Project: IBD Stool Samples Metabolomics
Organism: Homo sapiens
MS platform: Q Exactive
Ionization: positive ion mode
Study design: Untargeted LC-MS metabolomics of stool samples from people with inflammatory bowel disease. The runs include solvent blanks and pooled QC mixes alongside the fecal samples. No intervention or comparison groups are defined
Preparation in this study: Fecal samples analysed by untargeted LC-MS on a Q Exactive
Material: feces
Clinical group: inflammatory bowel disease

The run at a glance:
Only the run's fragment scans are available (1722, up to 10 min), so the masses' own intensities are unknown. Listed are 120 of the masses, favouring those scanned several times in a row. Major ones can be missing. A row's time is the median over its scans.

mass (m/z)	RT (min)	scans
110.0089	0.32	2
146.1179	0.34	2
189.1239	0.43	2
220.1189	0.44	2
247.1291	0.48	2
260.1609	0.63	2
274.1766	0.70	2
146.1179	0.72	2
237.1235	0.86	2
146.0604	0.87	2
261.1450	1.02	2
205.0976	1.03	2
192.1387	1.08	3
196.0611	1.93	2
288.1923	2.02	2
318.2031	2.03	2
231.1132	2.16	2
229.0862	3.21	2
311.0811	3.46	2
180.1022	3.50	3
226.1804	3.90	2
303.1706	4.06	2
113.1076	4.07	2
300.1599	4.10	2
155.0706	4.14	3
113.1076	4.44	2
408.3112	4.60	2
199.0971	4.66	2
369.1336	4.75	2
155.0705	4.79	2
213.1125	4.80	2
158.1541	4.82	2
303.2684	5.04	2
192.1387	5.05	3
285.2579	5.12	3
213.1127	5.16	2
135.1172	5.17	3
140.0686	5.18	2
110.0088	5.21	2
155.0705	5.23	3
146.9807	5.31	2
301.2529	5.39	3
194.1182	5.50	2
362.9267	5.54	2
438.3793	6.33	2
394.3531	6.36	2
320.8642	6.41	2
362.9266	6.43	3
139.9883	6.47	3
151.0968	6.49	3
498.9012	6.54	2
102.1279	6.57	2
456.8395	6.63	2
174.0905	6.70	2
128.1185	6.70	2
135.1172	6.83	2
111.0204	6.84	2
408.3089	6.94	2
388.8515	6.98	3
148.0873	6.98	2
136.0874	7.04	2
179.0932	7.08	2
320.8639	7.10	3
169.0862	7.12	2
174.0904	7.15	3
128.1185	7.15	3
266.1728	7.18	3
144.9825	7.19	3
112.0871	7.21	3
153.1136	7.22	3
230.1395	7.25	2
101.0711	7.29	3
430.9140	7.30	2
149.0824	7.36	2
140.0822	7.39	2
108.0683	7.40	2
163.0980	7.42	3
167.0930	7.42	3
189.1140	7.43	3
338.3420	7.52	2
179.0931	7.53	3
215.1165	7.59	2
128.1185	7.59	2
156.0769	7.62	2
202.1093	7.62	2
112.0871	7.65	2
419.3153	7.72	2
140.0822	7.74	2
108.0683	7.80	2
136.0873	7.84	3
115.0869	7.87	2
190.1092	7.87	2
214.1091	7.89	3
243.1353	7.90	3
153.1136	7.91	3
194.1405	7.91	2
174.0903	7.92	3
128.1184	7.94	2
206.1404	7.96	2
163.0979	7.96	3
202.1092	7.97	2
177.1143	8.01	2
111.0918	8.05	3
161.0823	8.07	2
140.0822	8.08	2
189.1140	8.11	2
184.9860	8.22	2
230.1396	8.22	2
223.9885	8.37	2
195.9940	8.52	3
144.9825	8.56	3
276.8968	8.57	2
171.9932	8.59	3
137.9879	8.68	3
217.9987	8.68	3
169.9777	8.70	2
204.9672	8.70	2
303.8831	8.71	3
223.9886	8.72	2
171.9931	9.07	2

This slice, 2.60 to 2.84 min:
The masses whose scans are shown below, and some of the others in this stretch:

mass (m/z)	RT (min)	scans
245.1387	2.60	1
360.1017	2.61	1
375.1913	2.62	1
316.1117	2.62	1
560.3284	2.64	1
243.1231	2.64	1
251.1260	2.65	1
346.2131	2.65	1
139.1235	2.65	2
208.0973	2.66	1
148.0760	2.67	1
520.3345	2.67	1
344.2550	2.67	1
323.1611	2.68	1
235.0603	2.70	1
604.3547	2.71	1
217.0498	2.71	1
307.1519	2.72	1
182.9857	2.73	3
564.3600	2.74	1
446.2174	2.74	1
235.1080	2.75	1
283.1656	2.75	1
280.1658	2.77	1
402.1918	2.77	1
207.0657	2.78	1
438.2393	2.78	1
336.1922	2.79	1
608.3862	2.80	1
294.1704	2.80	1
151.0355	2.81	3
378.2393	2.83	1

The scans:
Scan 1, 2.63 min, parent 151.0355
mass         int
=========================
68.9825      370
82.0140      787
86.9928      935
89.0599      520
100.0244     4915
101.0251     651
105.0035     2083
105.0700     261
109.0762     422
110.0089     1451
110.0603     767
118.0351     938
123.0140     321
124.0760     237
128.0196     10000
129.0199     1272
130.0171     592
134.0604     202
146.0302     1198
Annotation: Likely magnesium adduct ion: MgC5H7N2O2+. Estimated probability 0.79.

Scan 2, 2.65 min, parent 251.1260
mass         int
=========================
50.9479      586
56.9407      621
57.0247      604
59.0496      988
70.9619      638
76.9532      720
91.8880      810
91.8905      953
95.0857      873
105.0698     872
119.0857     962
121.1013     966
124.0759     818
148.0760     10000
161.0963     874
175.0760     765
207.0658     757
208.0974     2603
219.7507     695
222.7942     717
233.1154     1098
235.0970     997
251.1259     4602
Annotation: Ion formula C12H20NaO4+; adduct and structure open. This ion alone may not settle the call. Much of the strong signal is not assigned to this ion.

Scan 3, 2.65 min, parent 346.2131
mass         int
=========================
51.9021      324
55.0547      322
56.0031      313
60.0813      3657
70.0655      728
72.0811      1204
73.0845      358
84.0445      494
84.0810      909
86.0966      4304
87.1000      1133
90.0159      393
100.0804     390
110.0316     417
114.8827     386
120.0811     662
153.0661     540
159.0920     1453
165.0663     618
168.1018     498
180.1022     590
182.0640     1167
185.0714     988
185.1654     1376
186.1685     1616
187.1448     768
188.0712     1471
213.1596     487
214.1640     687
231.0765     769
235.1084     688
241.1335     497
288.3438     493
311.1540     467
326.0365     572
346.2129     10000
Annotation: C19H28N3O3+; most likely C19H28N3O3 as [M]+. No structure assigned. A better scan would help confirm this. Estimated probability 0.86.
Peaks:
  55.0547 = C4H7+
  60.0813 = C3H10N+
  70.0655 = C4H8N+
  72.0811 = C4H10N+
  84.0445 = C4H6NO+
  84.0810 = C5H10N+
  86.0966 = C5H12N+
  120.0811 = C8H10N+
  153.0661 = C7H9N2O2+
  159.0920 = C10H11N2+
  165.0663 = C8H9N2O2+
  168.1018 = C9H14NO2+
  180.1022 = C10H14NO2+
  185.0714 = C11H9N2O+
  185.1654 = C10H21N2O+
  187.1448 = C9H19N2O2+
  188.0712 = C11H10NO2+
  213.1596 = C11H21N2O2+
  231.0765 = C12H11N2O3+
  235.1084 = C12H15N2O3+
  241.1335 = C15H17N2O+
  346.2129 = C19H28N3O3+ precursor
Possible structures for C19H28N3O3 [M]+ (probability):
  CC(C)C(C(=O)NC(Cc1c[nH]c2ccccc12)C(=O)O)[N+](C)(C)C (in silico) (12%)
  other (88%)

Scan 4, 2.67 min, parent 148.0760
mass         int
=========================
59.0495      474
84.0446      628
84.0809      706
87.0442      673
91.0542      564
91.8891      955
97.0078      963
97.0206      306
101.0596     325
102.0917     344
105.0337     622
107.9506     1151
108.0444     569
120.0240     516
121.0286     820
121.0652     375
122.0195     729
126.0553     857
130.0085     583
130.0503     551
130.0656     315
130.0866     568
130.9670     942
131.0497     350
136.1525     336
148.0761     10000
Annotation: Best ion formula, uncertain: C9H10NO+. A better scan would help confirm this.

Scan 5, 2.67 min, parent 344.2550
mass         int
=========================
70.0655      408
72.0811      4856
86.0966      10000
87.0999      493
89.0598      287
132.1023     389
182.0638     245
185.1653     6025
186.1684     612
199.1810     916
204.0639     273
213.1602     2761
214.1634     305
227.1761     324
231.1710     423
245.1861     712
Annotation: C17H34N3O4+; most likely C17H33N3O4 as [M+H]+. No structure assigned. Estimated probability 0.99.
Peaks:
  70.0655 = C4H8N+
  72.0811 = C4H10N+
  86.0966 = C5H12N+
  185.1653 = C10H21N2O+
  199.1810 = C11H23N2O+
  213.1602 = C11H21N2O2+
  231.1710 = C11H23N2O3+
  245.1861 = C12H25N2O3+ loss of C5H9NO
Possible structures for C17H33N3O4 [M+H]+ (probability):
  Val-Ile-Ile, CCC(C)C(NC(=O)C(NC(=O)C(N)C(C)C)C(C)CC)C(=O)O (6%)
  Val-Ile-Leu, CCC(C)C(NC(=O)C(N)C(C)C)C(=O)NC(CC(C)C)C(=O)O (4%)
  Val-Leu-Ile, CCC(C)C(NC(=O)C(CC(C)C)NC(=O)C(N)C(C)C)C(=O)O (3%)
  other (87%)

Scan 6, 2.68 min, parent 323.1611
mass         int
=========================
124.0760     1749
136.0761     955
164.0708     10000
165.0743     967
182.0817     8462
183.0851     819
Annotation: Best ion formula, uncertain: C16H23N2O5+. Estimated probability 0.51.
Peaks:
  124.0760 = C7H10NO+
  136.0761 = C8H10NO+
  164.0708 = C9H10NO2+
  182.0817 = C9H12NO3+

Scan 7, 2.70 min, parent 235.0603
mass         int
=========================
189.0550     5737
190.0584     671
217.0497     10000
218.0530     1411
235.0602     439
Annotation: C12H11O5+; most likely C12H10O5 as [M+H]+. No structure assigned. Estimated probability 0.93.
Peaks:
  189.0550 = C11H9O3+ loss of CH2O2
  217.0497 = C12H9O4+ loss of H2O
  235.0602 = C12H11O5+ precursor
Possible structures for C12H10O5 [M+H]+ (probability):
  Cc1cc(=O)c2c(CC(=O)O)cc(O)cc2o1 (12%)
  Anhydrobrazilic Acid, COc1ccc2c(=O)c(CC(=O)O)coc2c1 (8%)
  6-acetyl-5,7-dihydroxy-2-methylchromen-4-one, CC(=O)c1c(O)cc2oc(C)cc(=O)c2c1O (4%)
  other (76%)

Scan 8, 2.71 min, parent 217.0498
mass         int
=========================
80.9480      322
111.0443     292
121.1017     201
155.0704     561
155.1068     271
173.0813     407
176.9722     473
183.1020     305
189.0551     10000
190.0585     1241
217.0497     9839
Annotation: Appears at about the same time as scan 7, and together they fit one molecule, C12H10O5, as [M+H]+ there and [M+H-H2O]+ here. That would make the ion C12H9O4+.
Peaks:
  189.0551 = C11H9O3+ loss of CO
  217.0497 = C12H9O4+ precursor

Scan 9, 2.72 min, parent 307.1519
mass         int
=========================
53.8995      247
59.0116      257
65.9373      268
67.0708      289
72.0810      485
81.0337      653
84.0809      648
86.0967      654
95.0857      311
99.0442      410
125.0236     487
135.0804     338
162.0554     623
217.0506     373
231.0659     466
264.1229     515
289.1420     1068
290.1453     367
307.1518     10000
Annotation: Precursor loses H2O to 289.1420. Small ions: 135.0804 C9H11O+, 125.0236 C6H5O3+, 99.0442 C5H7O2+, 95.0857 C7H11+, 86.0967 C5H12N+, 84.0809 C5H10N+, 81.0337 C5H5O+, 72.0810 C4H10N+. Possible markers: 86.0967 (leucine or isoleucine immonium), 84.0809 (lysine or pipecolate immonium).

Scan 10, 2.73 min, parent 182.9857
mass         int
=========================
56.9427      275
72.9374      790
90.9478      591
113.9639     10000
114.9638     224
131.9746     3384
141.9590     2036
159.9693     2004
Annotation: Reads as inorganic or metal-containing ion. Estimated probability 0.80.

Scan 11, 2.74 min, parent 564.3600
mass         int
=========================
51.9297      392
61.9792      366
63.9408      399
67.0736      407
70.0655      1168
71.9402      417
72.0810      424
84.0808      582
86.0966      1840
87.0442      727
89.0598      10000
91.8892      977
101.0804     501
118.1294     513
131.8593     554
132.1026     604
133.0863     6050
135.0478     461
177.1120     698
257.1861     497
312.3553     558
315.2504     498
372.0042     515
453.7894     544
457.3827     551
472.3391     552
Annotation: [M+NH4]+ of C24H50O13, probably dodecaethylene glycol, OCCOCCOCCOCCOCCOCCOCCOCCOCCOCCOCCOCCO. Estimated probability 0.83.
Peaks:
  87.0442 = C4H7O2+
  89.0598 = C4H9O2+
  133.0863 = C6H13O3+
  177.1120 = C8H17O4+
Possible structures for C24H50O13 [M+NH4]+ (probability):
  dodecaethylene glycol, OCCOCCOCCOCCOCCOCCOCCOCCOCCOCCOCCOCCO (83%)
  other (17%)

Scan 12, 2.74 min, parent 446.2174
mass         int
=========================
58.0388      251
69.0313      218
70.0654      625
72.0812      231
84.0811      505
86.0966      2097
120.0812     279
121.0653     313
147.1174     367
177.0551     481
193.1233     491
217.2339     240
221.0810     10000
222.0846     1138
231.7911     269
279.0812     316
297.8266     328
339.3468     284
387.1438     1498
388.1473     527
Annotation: Best ion formula, uncertain: C24H32NO7+. Estimated probability 0.60.
Peaks:
  70.0654 = C4H8N+
  84.0811 = C5H10N+
  86.0966 = C5H12N+
  177.0551 = C10H9O3+
  193.1233 = C12H17O2+
  221.0810 = C12H13O4+
  387.1438 = C21H23O7+ loss of C3H9N

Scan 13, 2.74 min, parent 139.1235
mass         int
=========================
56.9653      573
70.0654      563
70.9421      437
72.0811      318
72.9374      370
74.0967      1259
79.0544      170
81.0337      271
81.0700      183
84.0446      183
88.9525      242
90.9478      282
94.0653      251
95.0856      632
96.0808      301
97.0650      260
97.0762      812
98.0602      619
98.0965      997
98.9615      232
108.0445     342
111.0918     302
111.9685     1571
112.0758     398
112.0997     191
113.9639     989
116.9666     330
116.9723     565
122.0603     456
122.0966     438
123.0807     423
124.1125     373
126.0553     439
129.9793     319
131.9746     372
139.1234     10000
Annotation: Best ion formula, uncertain: C8H15N2+. This spectrum alone may not be enough to confirm it.

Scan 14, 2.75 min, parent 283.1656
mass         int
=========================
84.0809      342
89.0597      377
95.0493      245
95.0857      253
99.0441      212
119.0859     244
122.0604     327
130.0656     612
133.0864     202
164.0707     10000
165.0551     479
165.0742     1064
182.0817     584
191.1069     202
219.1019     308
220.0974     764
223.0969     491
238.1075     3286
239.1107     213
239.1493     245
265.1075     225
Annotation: Best ion formula, uncertain: C14H23N2O4+. Estimated probability 0.84.
Peaks:
  130.0656 = C9H8N+
  164.0707 = C9H10NO2+
  165.0551 = C9H9O3+
  182.0817 = C9H12NO3+
  220.0974 = C12H14NO3+
  223.0969 = C12H15O4+ loss of C2H8N2
  238.1075 = C12H16NO4+ loss of C2H7N

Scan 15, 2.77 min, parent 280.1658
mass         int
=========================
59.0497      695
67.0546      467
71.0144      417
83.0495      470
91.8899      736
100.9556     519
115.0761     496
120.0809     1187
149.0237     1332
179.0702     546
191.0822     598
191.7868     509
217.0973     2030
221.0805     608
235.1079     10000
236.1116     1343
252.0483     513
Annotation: C14H22N3O3+; most likely C14H18N2O3 as [M+NH4]+. No structure assigned. Estimated probability 0.70.
Peaks:
  59.0497 = C3H7O+
  67.0546 = C5H7+
  83.0495 = C5H7O+
  115.0761 = C6H11O2+
  120.0809 = C8H10N+
  149.0237 = C8H5O3+
  179.0702 = C10H11O3+
  191.0822 = C10H11N2O2+ loss of C4H11NO
  217.0973 = C12H13N2O2+
  235.1079 = C12H15N2O3+ loss of C2H7N

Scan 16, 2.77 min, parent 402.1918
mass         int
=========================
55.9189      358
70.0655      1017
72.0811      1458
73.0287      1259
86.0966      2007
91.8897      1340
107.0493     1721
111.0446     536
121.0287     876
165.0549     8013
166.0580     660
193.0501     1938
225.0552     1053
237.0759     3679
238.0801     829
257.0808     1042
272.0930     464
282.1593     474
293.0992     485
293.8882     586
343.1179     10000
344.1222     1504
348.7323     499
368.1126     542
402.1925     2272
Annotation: Best ion formula, uncertain: C22H28NO6+. A better scan would help confirm this. Estimated probability 0.81.
Peaks:
  70.0655 = C4H8N+
  72.0811 = C4H10N+
  73.0287 = C3H5O2+
  86.0966 = C5H12N+
  107.0493 = C7H7O+
  111.0446 = C6H7O2+
  121.0287 = C7H5O2+
  165.0549 = C9H9O3+
  193.0501 = C10H9O4+
  225.0552 = C14H9O3+
  237.0759 = C12H13O5+
  257.0808 = C15H13O4+
  272.0930 = C15H14NO4+
  343.1179 = C19H19O6+ loss of C3H9N
  402.1925 = C22H28NO6+ precursor

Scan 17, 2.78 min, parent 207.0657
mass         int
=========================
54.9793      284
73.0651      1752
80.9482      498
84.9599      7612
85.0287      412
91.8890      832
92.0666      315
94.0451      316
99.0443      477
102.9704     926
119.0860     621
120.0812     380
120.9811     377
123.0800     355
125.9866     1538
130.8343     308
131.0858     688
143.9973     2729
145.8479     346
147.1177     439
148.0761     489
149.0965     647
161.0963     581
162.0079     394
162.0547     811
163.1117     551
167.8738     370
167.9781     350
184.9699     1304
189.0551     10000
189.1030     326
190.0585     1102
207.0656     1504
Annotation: Best ion formula, uncertain: C11H11O4+. A better scan would help confirm this. Much of the strong signal is not assigned to this ion.

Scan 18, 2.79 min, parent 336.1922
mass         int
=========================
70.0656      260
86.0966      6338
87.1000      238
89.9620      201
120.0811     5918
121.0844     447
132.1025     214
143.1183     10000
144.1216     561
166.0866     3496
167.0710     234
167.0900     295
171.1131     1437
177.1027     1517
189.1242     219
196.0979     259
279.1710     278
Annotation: [M+H]+ of C17H25N3O4; a weak lead is Gly-Leu-Phe, CC(C)CC(NC(=O)CN)C(=O)NC(Cc1ccccc1)C(=O)O or something close to it. Estimated probability 0.52.
Peaks:
  86.0966 = C5H12N+
  120.0811 = C8H10N+
  143.1183 = C7H15N2O+
  166.0866 = C9H12NO2+
  171.1131 = C8H15N2O2+
  177.1027 = C10H13N2O+
Possible structures for C17H25N3O4 [M+H]+ (probability):
  Gly-Leu-Phe, CC(C)CC(NC(=O)CN)C(=O)NC(Cc1ccccc1)C(=O)O (29%)
  Gly-Phe-Leu, CC(C)CC(NC(=O)C(Cc1ccccc1)NC(=O)CN)C(=O)O (5%)
  Gly-Phe-Ile, CCC(C)C(NC(=O)C(Cc1ccccc1)NC(=O)CN)C(=O)O (5%)
  Gly-Ile-Phe, CCC(C)C(NC(=O)CN)C(=O)NC(Cc1ccccc1)C(=O)O (5%)
  other (56%)

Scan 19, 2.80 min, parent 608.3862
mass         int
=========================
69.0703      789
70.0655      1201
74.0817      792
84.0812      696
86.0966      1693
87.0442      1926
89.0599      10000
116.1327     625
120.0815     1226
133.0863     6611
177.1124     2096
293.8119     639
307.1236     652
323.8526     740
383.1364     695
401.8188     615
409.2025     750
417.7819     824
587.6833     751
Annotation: [M+NH4]+ of C26H54O14, probably HO-PEG13-OH, OCCOCCOCCOCCOCCOCCOCCOCCOCCOCCOCCOCCOCCO. Estimated probability 0.82.
Peaks:
  69.0703 = C5H9+
  87.0442 = C4H7O2+
  89.0599 = C4H9O2+
  133.0863 = C6H13O3+
  177.1124 = C8H17O4+
Possible structures for C26H54O14 [M+NH4]+ (probability):
  HO-PEG13-OH, OCCOCCOCCOCCOCCOCCOCCOCCOCCOCCOCCOCCOCCO (82%)
  other (18%)

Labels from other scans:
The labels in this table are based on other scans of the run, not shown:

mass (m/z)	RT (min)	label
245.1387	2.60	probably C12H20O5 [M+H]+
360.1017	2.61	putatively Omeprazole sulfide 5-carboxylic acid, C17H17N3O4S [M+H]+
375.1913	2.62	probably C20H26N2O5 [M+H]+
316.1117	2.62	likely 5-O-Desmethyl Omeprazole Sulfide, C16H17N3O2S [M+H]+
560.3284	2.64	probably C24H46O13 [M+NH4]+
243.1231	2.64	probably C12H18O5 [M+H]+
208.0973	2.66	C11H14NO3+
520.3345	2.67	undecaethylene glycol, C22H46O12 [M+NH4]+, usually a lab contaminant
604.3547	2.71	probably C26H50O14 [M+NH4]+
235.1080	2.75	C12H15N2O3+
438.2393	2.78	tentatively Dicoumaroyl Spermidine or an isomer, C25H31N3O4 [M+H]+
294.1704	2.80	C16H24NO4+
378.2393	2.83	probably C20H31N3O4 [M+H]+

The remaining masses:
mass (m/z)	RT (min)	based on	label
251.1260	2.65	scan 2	probably C12H20NaO4+ (the spectrum may be mixed)
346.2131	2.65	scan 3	probably C19H28N3O3 [M]+
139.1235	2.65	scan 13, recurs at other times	tentatively C8H15N2+ (perhaps background, or a peak's tail)
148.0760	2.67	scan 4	tentatively C9H10NO+
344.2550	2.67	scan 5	probably C17H33N3O4 [M+H]+
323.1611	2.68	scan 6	tentatively C16H23N2O5+
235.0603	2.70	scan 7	probably C12H10O5 [M+H]+
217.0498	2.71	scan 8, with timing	probably [M+H-H2O]+ of the molecule that gives 235.0603 (C12H10O5)
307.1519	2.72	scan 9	unlabelled
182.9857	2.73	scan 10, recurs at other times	probably an inorganic or metal-containing ion (perhaps background, or a peak's tail)
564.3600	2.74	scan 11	likely dodecaethylene glycol, C24H50O13 [M+NH4]+, usually a lab contaminant
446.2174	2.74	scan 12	tentatively C24H32NO7+
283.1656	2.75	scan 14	tentatively C14H23N2O4+
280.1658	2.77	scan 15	probably C14H18N2O3 [M+NH4]+
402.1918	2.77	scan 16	tentatively C22H28NO6+
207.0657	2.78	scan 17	tentatively C11H11O4+ (the spectrum may be mixed)
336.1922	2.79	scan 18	tentatively Gly-Leu-Phe or an isomer, C17H25N3O4 [M+H]+
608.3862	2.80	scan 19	likely HO-PEG13-OH, C26H54O14 [M+NH4]+, usually a lab contaminant
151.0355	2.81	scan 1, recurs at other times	probably a magnesium adduct ion (perhaps background, or a peak's tail)

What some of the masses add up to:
- At 2.70 min, 2 masses probably come from one molecule, C12H10O5: 235.0603 [M+H]+ and 217.0498 [M+H-H2O]+.